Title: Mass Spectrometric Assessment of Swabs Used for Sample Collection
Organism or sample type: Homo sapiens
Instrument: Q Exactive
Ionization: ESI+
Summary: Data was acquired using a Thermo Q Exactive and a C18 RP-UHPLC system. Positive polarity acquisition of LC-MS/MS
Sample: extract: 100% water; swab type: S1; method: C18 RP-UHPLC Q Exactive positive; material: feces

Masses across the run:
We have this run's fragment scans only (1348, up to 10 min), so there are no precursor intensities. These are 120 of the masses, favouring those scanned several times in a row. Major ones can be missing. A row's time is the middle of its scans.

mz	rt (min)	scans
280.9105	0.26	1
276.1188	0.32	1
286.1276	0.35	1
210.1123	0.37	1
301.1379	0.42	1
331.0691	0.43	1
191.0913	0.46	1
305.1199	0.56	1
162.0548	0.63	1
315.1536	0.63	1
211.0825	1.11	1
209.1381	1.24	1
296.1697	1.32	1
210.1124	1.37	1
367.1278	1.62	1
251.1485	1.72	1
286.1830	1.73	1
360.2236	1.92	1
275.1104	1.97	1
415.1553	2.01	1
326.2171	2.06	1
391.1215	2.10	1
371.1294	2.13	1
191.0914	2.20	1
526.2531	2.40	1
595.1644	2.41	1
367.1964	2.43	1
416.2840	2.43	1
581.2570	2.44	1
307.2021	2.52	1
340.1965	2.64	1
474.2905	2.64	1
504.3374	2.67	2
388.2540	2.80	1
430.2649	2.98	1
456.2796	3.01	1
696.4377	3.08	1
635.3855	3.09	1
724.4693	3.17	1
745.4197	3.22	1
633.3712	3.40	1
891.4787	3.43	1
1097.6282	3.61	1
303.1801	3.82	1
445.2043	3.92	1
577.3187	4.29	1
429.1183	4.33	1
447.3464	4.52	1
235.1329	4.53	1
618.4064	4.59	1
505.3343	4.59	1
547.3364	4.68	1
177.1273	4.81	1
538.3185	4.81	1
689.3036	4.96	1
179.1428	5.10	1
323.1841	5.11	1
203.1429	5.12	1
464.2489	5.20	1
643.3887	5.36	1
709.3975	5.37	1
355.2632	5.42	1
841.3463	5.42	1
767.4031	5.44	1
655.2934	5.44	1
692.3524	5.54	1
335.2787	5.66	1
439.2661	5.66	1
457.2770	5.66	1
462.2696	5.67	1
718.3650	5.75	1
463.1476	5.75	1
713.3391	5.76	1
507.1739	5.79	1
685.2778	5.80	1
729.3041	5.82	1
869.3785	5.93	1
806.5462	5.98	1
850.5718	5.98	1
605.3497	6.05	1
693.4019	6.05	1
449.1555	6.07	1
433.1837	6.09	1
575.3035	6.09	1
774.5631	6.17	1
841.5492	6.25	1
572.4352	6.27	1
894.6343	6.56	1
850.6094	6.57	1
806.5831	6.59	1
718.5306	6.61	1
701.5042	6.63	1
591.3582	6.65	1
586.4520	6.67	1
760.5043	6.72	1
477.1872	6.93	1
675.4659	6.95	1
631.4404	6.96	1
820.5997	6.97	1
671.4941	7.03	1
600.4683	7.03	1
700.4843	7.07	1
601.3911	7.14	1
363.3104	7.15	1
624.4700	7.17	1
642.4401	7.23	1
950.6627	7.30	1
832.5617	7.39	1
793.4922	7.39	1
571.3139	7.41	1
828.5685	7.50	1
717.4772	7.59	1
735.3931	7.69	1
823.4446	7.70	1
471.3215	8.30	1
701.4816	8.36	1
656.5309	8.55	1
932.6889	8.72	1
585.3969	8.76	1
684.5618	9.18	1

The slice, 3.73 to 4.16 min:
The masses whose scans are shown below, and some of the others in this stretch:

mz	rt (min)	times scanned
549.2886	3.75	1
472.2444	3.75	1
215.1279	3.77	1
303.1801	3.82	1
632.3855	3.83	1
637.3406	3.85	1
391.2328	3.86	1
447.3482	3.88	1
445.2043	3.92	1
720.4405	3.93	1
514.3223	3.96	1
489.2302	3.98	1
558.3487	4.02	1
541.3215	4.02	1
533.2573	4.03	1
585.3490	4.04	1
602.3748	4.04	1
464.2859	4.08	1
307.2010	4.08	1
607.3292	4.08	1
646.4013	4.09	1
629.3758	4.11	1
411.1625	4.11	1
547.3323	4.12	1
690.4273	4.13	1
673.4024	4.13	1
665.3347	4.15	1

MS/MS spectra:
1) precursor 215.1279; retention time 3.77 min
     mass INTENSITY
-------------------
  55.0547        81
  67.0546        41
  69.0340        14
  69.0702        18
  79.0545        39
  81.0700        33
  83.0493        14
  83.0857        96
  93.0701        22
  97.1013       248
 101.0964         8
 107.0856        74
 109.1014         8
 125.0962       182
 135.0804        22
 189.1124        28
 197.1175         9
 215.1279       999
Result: Composition C11H19O4+; not identified further. Estimated probability 1.00.
Peaks: 215.1279 = C11H19O4+ precursor; 189.1124 = C9H17O4+ (C2H2 lost); 135.0804 = C9H11O+; 125.0962 = C8H13O+ (C3H6O3 lost); 107.0856 = C8H11+ (C3H8O4 lost); 97.1013 = C7H13+ (C4H6O4 lost); 93.0701 = C7H9+ (C4H10O4 lost); 83.0857 = C6H11+ (C5H8O4 lost); 83.0493 = C5H7O+ (C6H12O3 lost); 81.0700 = C6H9+ (C5H10O4 lost); 79.0545 = C6H7+ (C5H12O4 lost); 69.0702 = C5H9+ (C6H10O4 lost); 69.0340 = C4H5O+ (C7H14O3 lost); 67.0546 = C5H7+ (C6H12O4 lost); 55.0547 = C4H7+ (C7H12O4 lost)

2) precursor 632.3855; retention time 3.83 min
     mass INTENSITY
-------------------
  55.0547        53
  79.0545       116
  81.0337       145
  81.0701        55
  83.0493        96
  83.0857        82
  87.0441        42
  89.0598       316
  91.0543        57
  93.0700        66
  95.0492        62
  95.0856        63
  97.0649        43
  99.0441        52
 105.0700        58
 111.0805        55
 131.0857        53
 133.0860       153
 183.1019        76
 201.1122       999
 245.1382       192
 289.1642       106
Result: Likely formula C28H54O14 ([M+NH4]+, ion C28H58NO14+). Estimated probability 0.97.
Peaks: 289.1642 = C14H25O6+; 245.1382 = C12H21O5+; 201.1122 = C10H17O4+; 183.1019 = C10H15O3+; 131.0857 = C10H11+; 111.0805 = C7H11O+; 105.0700 = C8H9+; 99.0441 = C5H7O2+; 97.0649 = C6H9O+; 95.0856 = C7H11+; 95.0492 = C6H7O+; 93.0700 = C7H9+; 91.0543 = C7H7+; 89.0598 = C4H9O2+; 87.0441 = C4H7O2+; 83.0857 = C6H11+; 83.0493 = C5H7O+; 81.0701 = C6H9+; 81.0337 = C5H5O+; 79.0545 = C6H7+; 55.0547 = C4H7+

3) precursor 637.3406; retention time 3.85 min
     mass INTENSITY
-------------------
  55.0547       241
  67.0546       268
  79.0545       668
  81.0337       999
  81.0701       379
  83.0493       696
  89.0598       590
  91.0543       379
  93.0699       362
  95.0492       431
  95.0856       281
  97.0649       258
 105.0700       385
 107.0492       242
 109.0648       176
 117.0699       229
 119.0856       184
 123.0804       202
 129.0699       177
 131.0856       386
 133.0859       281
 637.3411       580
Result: Appears at about the same time as scan 2, and together they fit one molecule, C28H54O14, as [M+NH4]+ there and [M+Na]+ here. That would make the ion C28H54NaO14+.
Peaks: 637.3411 = C28H54NaO14+ precursor; 131.0856 = C10H11+; 129.0699 = C10H9+; 123.0804 = C8H11O+; 119.0856 = C9H11+; 117.0699 = C9H9+; 109.0648 = C7H9O+; 107.0492 = C7H7O+; 105.0700 = C8H9+; 97.0649 = C6H9O+; 95.0856 = C7H11+; 95.0492 = C6H7O+; 93.0699 = C7H9+; 91.0543 = C7H7+; 89.0598 = C4H9O2+; 83.0493 = C5H7O+; 81.0701 = C6H9+; 81.0337 = C5H5O+; 79.0545 = C6H7+; 67.0546 = C5H7+; 55.0547 = C4H7+

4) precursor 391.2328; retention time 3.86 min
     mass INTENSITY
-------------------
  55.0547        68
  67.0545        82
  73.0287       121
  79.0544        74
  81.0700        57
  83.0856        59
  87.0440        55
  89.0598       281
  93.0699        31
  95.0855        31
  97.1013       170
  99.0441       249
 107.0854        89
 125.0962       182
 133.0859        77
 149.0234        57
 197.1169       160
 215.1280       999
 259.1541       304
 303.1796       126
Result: Likely formula C19H34O8 ([M+H]+, ion C19H35O8+). Estimated probability 0.79.
Peaks: 303.1796 = C15H27O6+ (C4H8O2 lost); 259.1541 = C13H23O5+ (C6H12O3 lost); 215.1280 = C11H19O4+ (C8H16O4 lost); 197.1169 = C11H17O3+ (C8H18O5 lost); 149.0234 = C8H5O3+; 125.0962 = C8H13O+; 107.0854 = C8H11+; 99.0441 = C5H7O2+; 97.1013 = C7H13+; 89.0598 = C4H9O2+; 87.0440 = C4H7O2+; 83.0856 = C6H11+; 81.0700 = C6H9+; 79.0544 = C6H7+; 73.0287 = C3H5O2+; 67.0545 = C5H7+; 55.0547 = C4H7+
Chance of each structure for C19H34O8 [M+H]+: O=C1CCCCCCCC(=O)OCCOCCOCCOCCOCCO1 (in silico): 19%; none of these: 81%

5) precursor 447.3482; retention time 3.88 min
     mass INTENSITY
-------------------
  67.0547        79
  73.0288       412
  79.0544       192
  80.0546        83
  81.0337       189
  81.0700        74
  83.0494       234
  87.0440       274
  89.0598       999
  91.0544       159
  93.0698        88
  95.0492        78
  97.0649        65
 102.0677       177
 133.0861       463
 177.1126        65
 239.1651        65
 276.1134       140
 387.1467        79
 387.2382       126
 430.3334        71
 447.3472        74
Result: Small ions: 97.0649 C6H9O+, 95.0492 C6H7O+, 93.0698 C7H9+, 91.0544 C7H7+, 89.0598 C4H9O2+, 87.0440 C4H7O2+, 83.0494 C5H7O+, 81.0700 C6H9+, 81.0337 C5H5O+, 79.0544 C6H7+, 73.0288 C3H5O2+, 67.0547 C5H7+.

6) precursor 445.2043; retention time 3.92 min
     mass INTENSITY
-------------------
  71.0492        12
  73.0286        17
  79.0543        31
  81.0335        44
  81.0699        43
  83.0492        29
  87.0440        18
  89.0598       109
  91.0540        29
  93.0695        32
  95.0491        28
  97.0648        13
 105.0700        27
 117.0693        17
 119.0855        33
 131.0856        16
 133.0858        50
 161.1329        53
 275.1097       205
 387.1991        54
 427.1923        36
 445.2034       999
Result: Likely formula C19H34O10 ([M+Na]+, ion C19H34NaO10+). This scan alone may not settle the call. Estimated probability 0.75.
Peaks: 445.2034 = C19H34NaO10+ precursor; 387.1991 = C17H32NaO8+ (C2H2O2 lost); 275.1097 = C10H20NaO7+ (C9H14O3 lost); 161.1329 = C12H17+; 131.0856 = C10H11+; 119.0855 = C9H11+; 117.0693 = C9H9+; 105.0700 = C8H9+; 97.0648 = C6H9O+; 95.0491 = C6H7O+; 93.0695 = C7H9+; 91.0540 = C7H7+; 89.0598 = C4H9O2+; 87.0440 = C4H7O2+; 83.0492 = C5H7O+; 81.0699 = C6H9+; 81.0335 = C5H5O+; 79.0543 = C6H7+; 73.0286 = C3H5O2+; 71.0492 = C4H7O+

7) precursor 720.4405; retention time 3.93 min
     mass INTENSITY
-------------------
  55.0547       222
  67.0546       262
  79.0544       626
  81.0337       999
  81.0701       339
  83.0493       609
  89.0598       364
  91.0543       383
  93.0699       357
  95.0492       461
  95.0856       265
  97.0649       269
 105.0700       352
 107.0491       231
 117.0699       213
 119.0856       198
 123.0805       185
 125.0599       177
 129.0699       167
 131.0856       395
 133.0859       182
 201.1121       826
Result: Small ions: 131.0856 C10H11+, 129.0699 C10H9+, 125.0599 C7H9O2+, 123.0805 C8H11O+, 119.0856 C9H11+, 117.0699 C9H9+, 107.0491 C7H7O+, 105.0700 C8H9+, 97.0649 C6H9O+, 95.0856 C7H11+, 95.0492 C6H7O+, 93.0699 C7H9+, 91.0543 C7H7+, 89.0598 C4H9O2+, 83.0493 C5H7O+, 81.0701 C6H9+, 81.0337 C5H5O+, 79.0544 C6H7+, 67.0546 C5H7+, 55.0547 C4H7+. Candidate ion formulas, none certain: C36H63N3NaO10+ 0.46.

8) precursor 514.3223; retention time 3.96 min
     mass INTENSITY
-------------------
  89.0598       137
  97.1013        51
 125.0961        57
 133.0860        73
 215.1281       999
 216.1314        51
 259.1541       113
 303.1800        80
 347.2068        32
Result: Likely formula C23H44O11 ([M+NH4]+, ion C23H48NO11+). Estimated probability 0.87.
Peaks: 259.1541 = C13H23O5+; 215.1281 = C11H19O4+; 125.0961 = C8H13O+; 97.1013 = C7H13+; 89.0598 = C4H9O2+
Chance of each structure for C23H44O11 [M+NH4]+: O=C(O)CCCCCCCC(=O)OCCOCCOCCOCCOCCOCCOCCO (in silico): 15%; O=C(CCCCCCCC(=O)OCCOCCOCCOCCO)OCCOCCOCCO (in silico): 7%; none of these: 78%

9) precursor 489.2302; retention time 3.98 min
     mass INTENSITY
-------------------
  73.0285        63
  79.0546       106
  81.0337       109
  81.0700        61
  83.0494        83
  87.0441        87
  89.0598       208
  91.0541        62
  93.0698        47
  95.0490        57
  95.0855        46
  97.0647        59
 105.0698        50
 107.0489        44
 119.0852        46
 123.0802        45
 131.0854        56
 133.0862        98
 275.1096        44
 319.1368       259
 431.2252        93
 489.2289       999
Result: Likely formula C21H38O11 ([M+Na]+, ion C21H38NaO11+). This scan alone may not settle the call. Estimated probability 0.75.
Peaks: 489.2289 = C21H38NaO11+ precursor; 431.2252 = C19H36NaO9+ (C2H2O2 lost); 319.1368 = C12H24NaO8+ (C9H14O3 lost); 275.1096 = C10H20NaO7+; 131.0854 = C10H11+; 123.0802 = C8H11O+; 119.0852 = C9H11+; 107.0489 = C7H7O+; 105.0698 = C8H9+; 97.0647 = C6H9O+; 95.0855 = C7H11+; 95.0490 = C6H7O+; 93.0698 = C7H9+; 91.0541 = C7H7+; 89.0598 = C4H9O2+; 87.0441 = C4H7O2+; 83.0494 = C5H7O+; 81.0700 = C6H9+; 81.0337 = C5H5O+; 79.0546 = C6H7+; 73.0285 = C3H5O2+

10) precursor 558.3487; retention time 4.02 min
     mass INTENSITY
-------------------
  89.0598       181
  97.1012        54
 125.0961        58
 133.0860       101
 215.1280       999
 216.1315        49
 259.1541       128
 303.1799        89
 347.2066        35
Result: Likely formula C25H48O12 ([M+NH4]+, ion C25H52NO12+). Estimated probability 0.99.
Peaks: 303.1799 = C15H27O6+; 259.1541 = C13H23O5+; 215.1280 = C11H19O4+; 125.0961 = C8H13O+; 97.1012 = C7H13+; 89.0598 = C4H9O2+
Chance of each structure for C25H48O12 [M+NH4]+: O=C(O)CCCCCCCC(=O)OCCOCCOCCOCCOCCOCCOCCOCCO (in silico): 13%; O=C(CCCCCCCC(=O)OCCOCCOCCOCCO)OCCOCCOCCOCCO (in silico): 9%; none of these: 78%

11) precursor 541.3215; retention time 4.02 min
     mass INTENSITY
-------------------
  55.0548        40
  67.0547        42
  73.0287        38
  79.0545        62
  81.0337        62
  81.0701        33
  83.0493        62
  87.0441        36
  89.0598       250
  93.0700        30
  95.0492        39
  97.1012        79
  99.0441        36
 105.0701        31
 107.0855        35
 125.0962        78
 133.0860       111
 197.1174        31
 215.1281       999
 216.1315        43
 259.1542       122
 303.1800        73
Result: Elutes with scan 10, and together they fit one molecule, C25H48O12, as [M+NH4]+ there and [M+H]+ here. That would make the ion C25H49O12+.
Peaks: 303.1800 = C15H27O6+; 259.1542 = C13H23O5+; 215.1281 = C11H19O4+; 125.0962 = C8H13O+; 97.1012 = C7H13+; 89.0598 = C4H9O2+; 83.0493 = C5H7O+; 81.0337 = C5H5O+; 79.0545 = C6H7+; 67.0547 = C5H7+
Chance of each structure for C25H48O12 [M+H]+: O=C(CCCCCCCC(=O)OCCOCCOCCOCCO)OCCOCCOCCOCCO (in silico): 9%; O=C(O)CCCCCCCC(=O)OCCOCCOCCOCCOCCOCCOCCOCCO (in silico): 7%; none of these: 84%

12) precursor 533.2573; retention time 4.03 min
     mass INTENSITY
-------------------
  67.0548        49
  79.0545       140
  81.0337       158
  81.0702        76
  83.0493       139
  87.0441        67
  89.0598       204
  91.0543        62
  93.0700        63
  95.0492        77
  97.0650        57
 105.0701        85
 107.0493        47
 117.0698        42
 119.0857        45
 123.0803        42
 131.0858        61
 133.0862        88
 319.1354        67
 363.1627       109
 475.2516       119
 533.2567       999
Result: Small ions: 131.0858 C10H11+, 123.0803 C8H11O+, 119.0857 C9H11+, 117.0698 C9H9+, 107.0493 C7H7O+, 105.0701 C8H9+, 97.0650 C6H9O+, 95.0492 C6H7O+, 93.0700 C7H9+, 91.0543 C7H7+, 89.0598 C4H9O2+, 87.0441 C4H7O2+, 83.0493 C5H7O+, 81.0702 C6H9+, 81.0337 C5H5O+, 79.0545 C6H7+.

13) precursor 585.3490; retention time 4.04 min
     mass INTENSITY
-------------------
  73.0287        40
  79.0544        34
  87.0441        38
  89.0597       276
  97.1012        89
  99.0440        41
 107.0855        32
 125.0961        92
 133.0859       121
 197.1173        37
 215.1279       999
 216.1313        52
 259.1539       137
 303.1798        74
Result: Composition C27H53O13+; not identified further. Estimated probability 0.94.
Peaks: 303.1798 = C15H27O6+; 259.1539 = C13H23O5+; 215.1279 = C11H19O4+; 125.0961 = C8H13O+; 99.0440 = C5H7O2+; 97.1012 = C7H13+; 89.0597 = C4H9O2+

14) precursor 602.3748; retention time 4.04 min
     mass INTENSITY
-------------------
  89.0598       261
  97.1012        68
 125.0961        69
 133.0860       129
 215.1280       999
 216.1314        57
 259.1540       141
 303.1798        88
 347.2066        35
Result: Likely formula C27H52O13 ([M+NH4]+, ion C27H56NO13+). Estimated probability 0.98.
Peaks: 303.1798 = C15H27O6+; 259.1540 = C13H23O5+; 215.1280 = C11H19O4+; 125.0961 = C8H13O+; 97.1012 = C7H13+; 89.0598 = C4H9O2+
Chance of each structure for C27H52O13 [M+NH4]+: O=C(O)CCCCCCCC(=O)OCCOCCOCCOCCOCCOCCOCCOCCOCCO (in silico): 15%; O=C(CCCCCCCC(=O)OCCOCCOCCOCCOCCO)OCCOCCOCCOCCO (in silico): 7%; none of these: 78%

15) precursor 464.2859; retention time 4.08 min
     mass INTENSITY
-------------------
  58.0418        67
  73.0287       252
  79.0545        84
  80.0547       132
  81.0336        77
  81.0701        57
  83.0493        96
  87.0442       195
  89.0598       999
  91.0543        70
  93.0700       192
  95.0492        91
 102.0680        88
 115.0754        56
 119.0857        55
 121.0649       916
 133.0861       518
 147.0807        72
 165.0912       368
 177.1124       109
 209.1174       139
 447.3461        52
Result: Tentatively OCCOCCOCCOCCOCCOCCOCCOCCOc1ccccc1 (C22H38O9, [M+NH4]+). Estimated probability 0.57.
Peaks: 209.1174 = C12H17O3+; 165.0912 = C10H13O2+; 147.0807 = C10H11O+; 121.0649 = C8H9O+; 119.0857 = C9H11+; 115.0754 = C6H11O2+; 95.0492 = C6H7O+; 93.0700 = C7H9+; 91.0543 = C7H7+; 89.0598 = C4H9O2+; 87.0442 = C4H7O2+; 83.0493 = C5H7O+; 81.0701 = C6H9+; 81.0336 = C5H5O+; 79.0545 = C6H7+; 73.0287 = C3H5O2+
Chance of each structure for C22H38O9 [M+NH4]+: OCCOCCOCCOCCOCCOCCOCCOCCOc1ccccc1: 57%; C#CCOCCOCCOCCOCCOCCOCCOCCOCCOCC#C: 3%; none of these: 40%

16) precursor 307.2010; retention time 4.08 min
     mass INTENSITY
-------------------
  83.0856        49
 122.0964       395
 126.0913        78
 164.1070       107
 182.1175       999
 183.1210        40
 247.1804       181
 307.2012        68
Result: Tentative composition C17H27N2O3+. Estimated probability 0.51.
Peaks: 307.2012 = C17H27N2O3+ precursor; 247.1804 = C15H23N2O+ (C2H4O2 lost); 182.1175 = C10H16NO2+ (C7H11NO lost); 164.1070 = C10H14NO+ (C7H13NO2 lost); 126.0913 = C7H12NO+ (C10H15NO2 lost); 122.0964 = C8H12N+ (C9H15NO3 lost); 83.0856 = C6H11+

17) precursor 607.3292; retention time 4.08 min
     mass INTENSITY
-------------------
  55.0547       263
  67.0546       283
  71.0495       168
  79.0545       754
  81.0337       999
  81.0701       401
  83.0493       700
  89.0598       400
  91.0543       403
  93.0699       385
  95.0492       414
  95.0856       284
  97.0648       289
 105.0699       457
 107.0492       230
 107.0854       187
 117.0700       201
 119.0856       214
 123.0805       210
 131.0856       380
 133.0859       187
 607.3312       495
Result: Comes out with scan 14, and together they fit one molecule, C27H52O13, as [M+NH4]+ there and [M+Na]+ here. That would make the ion C27H52NaO13+.
Peaks: 607.3312 = C27H52NaO13+ precursor; 131.0856 = C10H11+; 123.0805 = C8H11O+; 119.0856 = C9H11+; 117.0700 = C9H9+; 107.0854 = C8H11+; 107.0492 = C7H7O+; 105.0699 = C8H9+; 97.0648 = C6H9O+; 95.0856 = C7H11+; 95.0492 = C6H7O+; 93.0699 = C7H9+; 91.0543 = C7H7+; 89.0598 = C4H9O2+; 83.0493 = C5H7O+; 81.0701 = C6H9+; 81.0337 = C5H5O+; 79.0545 = C6H7+; 71.0495 = C4H7O+; 67.0546 = C5H7+; 55.0547 = C4H7+

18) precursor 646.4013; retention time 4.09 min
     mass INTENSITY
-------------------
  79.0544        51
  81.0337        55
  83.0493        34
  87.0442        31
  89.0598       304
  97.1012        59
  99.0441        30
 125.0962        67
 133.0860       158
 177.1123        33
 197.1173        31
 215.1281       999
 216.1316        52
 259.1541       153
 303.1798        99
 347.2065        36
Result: Likely formula C29H56O14 ([M+NH4]+, ion C29H60NO14+). Estimated probability 0.97.
Peaks: 303.1798 = C15H27O6+; 259.1541 = C13H23O5+; 215.1281 = C11H19O4+; 125.0962 = C8H13O+; 97.1012 = C7H13+; 89.0598 = C4H9O2+; 81.0337 = C5H5O+; 79.0544 = C6H7+
Chance of each structure for C29H56O14 [M+NH4]+: O=C(O)CCCCCCCC(=O)OCCOCCOCCOCCOCCOCCOCCOCCOCCOCCO (in silico): 16%; none of these: 84%

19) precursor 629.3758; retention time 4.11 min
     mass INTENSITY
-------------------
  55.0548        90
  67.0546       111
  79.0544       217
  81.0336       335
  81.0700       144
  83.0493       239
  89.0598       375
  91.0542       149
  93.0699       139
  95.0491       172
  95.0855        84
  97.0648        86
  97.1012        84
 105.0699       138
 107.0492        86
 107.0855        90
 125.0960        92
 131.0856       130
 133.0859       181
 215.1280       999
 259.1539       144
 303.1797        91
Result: Comes out with scan 18, and the two masses fit one molecule, C29H56O14, as [M+NH4]+ there and [M+H]+ here. The ion is then C29H57O14+.
Peaks: 303.1797 = C15H27O6+; 259.1539 = C13H23O5+; 215.1280 = C11H19O4+; 131.0856 = C10H11+; 125.0960 = C8H13O+; 107.0855 = C8H11+; 107.0492 = C7H7O+; 105.0699 = C8H9+; 97.1012 = C7H13+; 97.0648 = C6H9O+; 95.0855 = C7H11+; 95.0491 = C6H7O+; 93.0699 = C7H9+; 91.0542 = C7H7+; 89.0598 = C4H9O2+; 83.0493 = C5H7O+; 81.0700 = C6H9+; 81.0336 = C5H5O+; 79.0544 = C6H7+; 67.0546 = C5H7+; 55.0548 = C4H7+
Chance of each structure for C29H56O14 [M+H]+: O=C(O)CCCCCCCC(=O)OCCOCCOCCOCCOCCOCCOCCOCCOCCOCCO (in silico): 12%; O=C(CCCCCCCC(=O)OCCOCCOCCOCCOCCO)OCCOCCOCCOCCOCCO (in silico): 3%; O=C(CCCCCCCC(=O)OCCOCCOCCOCCOCCOCCO)OCCOCCOCCOCCO (in silico): 3%; none of these: 82%

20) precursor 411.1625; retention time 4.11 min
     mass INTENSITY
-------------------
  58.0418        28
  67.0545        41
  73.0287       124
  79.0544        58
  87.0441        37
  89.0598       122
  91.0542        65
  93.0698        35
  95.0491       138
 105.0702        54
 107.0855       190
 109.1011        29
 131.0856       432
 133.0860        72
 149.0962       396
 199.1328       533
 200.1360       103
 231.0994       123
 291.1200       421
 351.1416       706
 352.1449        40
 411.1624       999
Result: Likely formula C18H28O9 ([M+Na]+, ion C18H28NaO9+). Estimated probability 0.97.
Peaks: 411.1624 = C18H28NaO9+ precursor; 351.1416 = C16H24NaO7+ (C2H4O2 lost); 291.1200 = C14H20NaO5+ (C4H8O4 lost); 231.0994 = C12H16NaO3+ (C6H12O6 lost); 199.1328 = C11H19O3+; 149.0962 = C10H13O+; 131.0856 = C10H11+; 109.1011 = C8H13+; 107.0855 = C8H11+; 105.0702 = C8H9+; 95.0491 = C6H7O+; 93.0698 = C7H9+; 91.0542 = C7H7+; 89.0598 = C4H9O2+; 87.0441 = C4H7O2+; 79.0544 = C6H7+; 73.0287 = C3H5O2+; 67.0545 = C5H7+
Chance of each structure for C18H28O9 [M+Na]+: CC(=O)OCC(OC(C)=O)C1(C)CCC(C(C)(COC(C)=O)OC(C)=O)O1: 9%; CC(=O)OCC(C)C(OC(C)=O)C1OC(OC(C)=O)CC(OC(C)=O)C1C: 3%; none of these: 88%

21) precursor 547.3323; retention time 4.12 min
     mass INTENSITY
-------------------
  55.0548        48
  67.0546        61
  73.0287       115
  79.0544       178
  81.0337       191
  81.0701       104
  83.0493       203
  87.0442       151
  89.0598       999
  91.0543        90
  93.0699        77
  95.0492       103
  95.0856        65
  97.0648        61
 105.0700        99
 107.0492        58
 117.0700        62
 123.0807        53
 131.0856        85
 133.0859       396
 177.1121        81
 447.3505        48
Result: Tentatively dodecaethylene glycol, OCCOCCOCCOCCOCCOCCOCCOCCOCCOCCOCCOCCO (C24H50O13, [M+H]+). This scan alone may not settle the call. Estimated probability 0.60.
Peaks: 131.0856 = C10H11+; 123.0807 = C8H11O+; 117.0700 = C9H9+; 107.0492 = C7H7O+; 105.0700 = C8H9+; 97.0648 = C6H9O+; 95.0856 = C7H11+; 95.0492 = C6H7O+; 93.0699 = C7H9+; 91.0543 = C7H7+; 89.0598 = C4H9O2+; 87.0442 = C4H7O2+; 83.0493 = C5H7O+; 81.0701 = C6H9+; 81.0337 = C5H5O+; 79.0544 = C6H7+; 73.0287 = C3H5O2+; 67.0546 = C5H7+; 55.0548 = C4H7+
Chance of each structure for C24H50O13 [M+H]+: dodecaethylene glycol, OCCOCCOCCOCCOCCOCCOCCOCCOCCOCCOCCOCCO: 60%; none of these: 40%

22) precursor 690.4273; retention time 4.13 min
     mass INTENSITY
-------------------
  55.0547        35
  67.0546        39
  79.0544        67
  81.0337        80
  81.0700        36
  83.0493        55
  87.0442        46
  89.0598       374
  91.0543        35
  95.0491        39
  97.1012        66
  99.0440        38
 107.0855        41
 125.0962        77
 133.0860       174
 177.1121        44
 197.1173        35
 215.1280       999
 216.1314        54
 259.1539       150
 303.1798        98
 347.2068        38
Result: Likely formula C31H60O15 ([M+NH4]+, ion C31H64NO15+). Estimated probability 0.94.
Peaks: 303.1798 = C15H27O6+; 259.1539 = C13H23O5+; 215.1280 = C11H19O4+; 125.0962 = C8H13O+; 107.0855 = C8H11+; 97.1012 = C7H13+; 89.0598 = C4H9O2+; 87.0442 = C4H7O2+; 83.0493 = C5H7O+; 81.0337 = C5H5O+; 79.0544 = C6H7+
Chance of each structure for C31H60O15 [M+NH4]+: O=C(O)CCCCCCCC(=O)OCCOCCOCCOCCOCCOCCOCCOCCOCCOCCOCCO (in silico): 20%; none of these: 80%

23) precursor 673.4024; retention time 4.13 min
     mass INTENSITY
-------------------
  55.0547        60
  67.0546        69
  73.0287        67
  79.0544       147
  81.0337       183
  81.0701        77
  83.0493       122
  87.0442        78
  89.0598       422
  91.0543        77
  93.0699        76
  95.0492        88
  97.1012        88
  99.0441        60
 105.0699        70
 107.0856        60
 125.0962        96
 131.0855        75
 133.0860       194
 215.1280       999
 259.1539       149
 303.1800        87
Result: Appears at about the same time as scan 22, and together they fit one molecule, C31H60O15, as [M+NH4]+ there and [M+H]+ here. So this ion is probably C31H61O15+.
Peaks: 303.1800 = C15H27O6+; 259.1539 = C13H23O5+; 215.1280 = C11H19O4+; 131.0855 = C10H11+; 125.0962 = C8H13O+; 107.0856 = C8H11+; 105.0699 = C8H9+; 99.0441 = C5H7O2+; 97.1012 = C7H13+; 95.0492 = C6H7O+; 93.0699 = C7H9+; 91.0543 = C7H7+; 89.0598 = C4H9O2+; 87.0442 = C4H7O2+; 83.0493 = C5H7O+; 81.0701 = C6H9+; 81.0337 = C5H5O+; 79.0544 = C6H7+; 73.0287 = C3H5O2+; 67.0546 = C5H7+; 55.0547 = C4H7+
Chance of each structure for C31H60O15 [M+H]+: O=C(O)CCCCCCCC(=O)OCCOCCOCCOCCOCCOCCOCCOCCOCCOCCOCCO (in silico): 21%; none of these: 79%

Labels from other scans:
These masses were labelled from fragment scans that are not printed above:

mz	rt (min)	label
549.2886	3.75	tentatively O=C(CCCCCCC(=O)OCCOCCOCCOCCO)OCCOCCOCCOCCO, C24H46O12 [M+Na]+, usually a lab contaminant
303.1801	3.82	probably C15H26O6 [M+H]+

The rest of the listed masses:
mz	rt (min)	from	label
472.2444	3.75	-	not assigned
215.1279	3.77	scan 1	C11H19O4+
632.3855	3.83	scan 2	probably C28H54O14 [M+NH4]+
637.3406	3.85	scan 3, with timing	probably [M+Na]+ of the molecule that gives 632.3855 (C28H54O14)
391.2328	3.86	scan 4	probably C19H34O8 [M+H]+
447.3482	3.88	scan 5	not assigned
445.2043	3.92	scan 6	probably C19H34O10 [M+Na]+
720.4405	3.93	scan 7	not assigned
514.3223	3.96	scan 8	probably C23H44O11 [M+NH4]+, in a PEG-type series, so probably a contaminant
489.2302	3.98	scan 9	probably C21H38O11 [M+Na]+
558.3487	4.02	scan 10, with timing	probably [M+NH4]+ of the molecule that gives 541.3215 (C25H48O12)
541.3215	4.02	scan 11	probably C25H48O12 [M+H]+
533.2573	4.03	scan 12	not assigned
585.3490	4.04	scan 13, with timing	probably [M+H]+ of the molecule that gives 602.3748 (C27H52O13), in a PEG-type series, so probably a contaminant
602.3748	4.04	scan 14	probably C27H52O13 [M+NH4]+, in a PEG-type series, so probably a contaminant
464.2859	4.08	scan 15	tentatively OCCOCCOCCOCCOCCOCCOCCOCCOc1ccccc1, C22H38O9 [M+NH4]+, usually a lab contaminant
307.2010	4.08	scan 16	tentatively C17H27N2O3+
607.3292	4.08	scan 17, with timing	probably [M+Na]+ of the molecule that gives 602.3748 (C27H52O13), in a PEG-type series, so probably a contaminant
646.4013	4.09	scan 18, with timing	probably [M+NH4]+ of the molecule that gives 629.3758 (C29H56O14)
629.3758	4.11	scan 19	probably C29H56O14 [M+H]+
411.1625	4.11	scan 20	probably C18H28O9 [M+Na]+
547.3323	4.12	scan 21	tentatively dodecaethylene glycol, C24H50O13 [M+H]+, usually a lab contaminant
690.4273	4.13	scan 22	probably C31H60O15 [M+NH4]+, in a PEG-type series, so probably a contaminant
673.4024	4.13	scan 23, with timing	probably [M+H]+ of the molecule that gives 690.4273 (C31H60O15), in a PEG-type series, so probably a contaminant
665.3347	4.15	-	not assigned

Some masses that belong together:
- At 3.83 min, 2 masses probably come from one molecule, C28H54O14: 632.3855 [M+NH4]+ and 637.3406 [M+Na]+.
- At 4.02 min, 2 masses probably come from one molecule, C25H48O12: 541.3215 [M+H]+ and 558.3487 [M+NH4]+.
- At 4.04 min, 3 masses probably come from one molecule, C27H52O13, in a PEG-type series, so probably a contaminant: 602.3748 [M+NH4]+, 585.3490 [M+H]+ and 607.3292 [M+Na]+.
- At 4.11 min, 2 masses probably come from one molecule, C29H56O14: 629.3758 [M+H]+ and 646.4013 [M+NH4]+.
- At 4.13 min, 2 masses probably come from one molecule, C31H60O15, in a PEG-type series, so probably a contaminant: 690.4273 [M+NH4]+ and 673.4024 [M+H]+.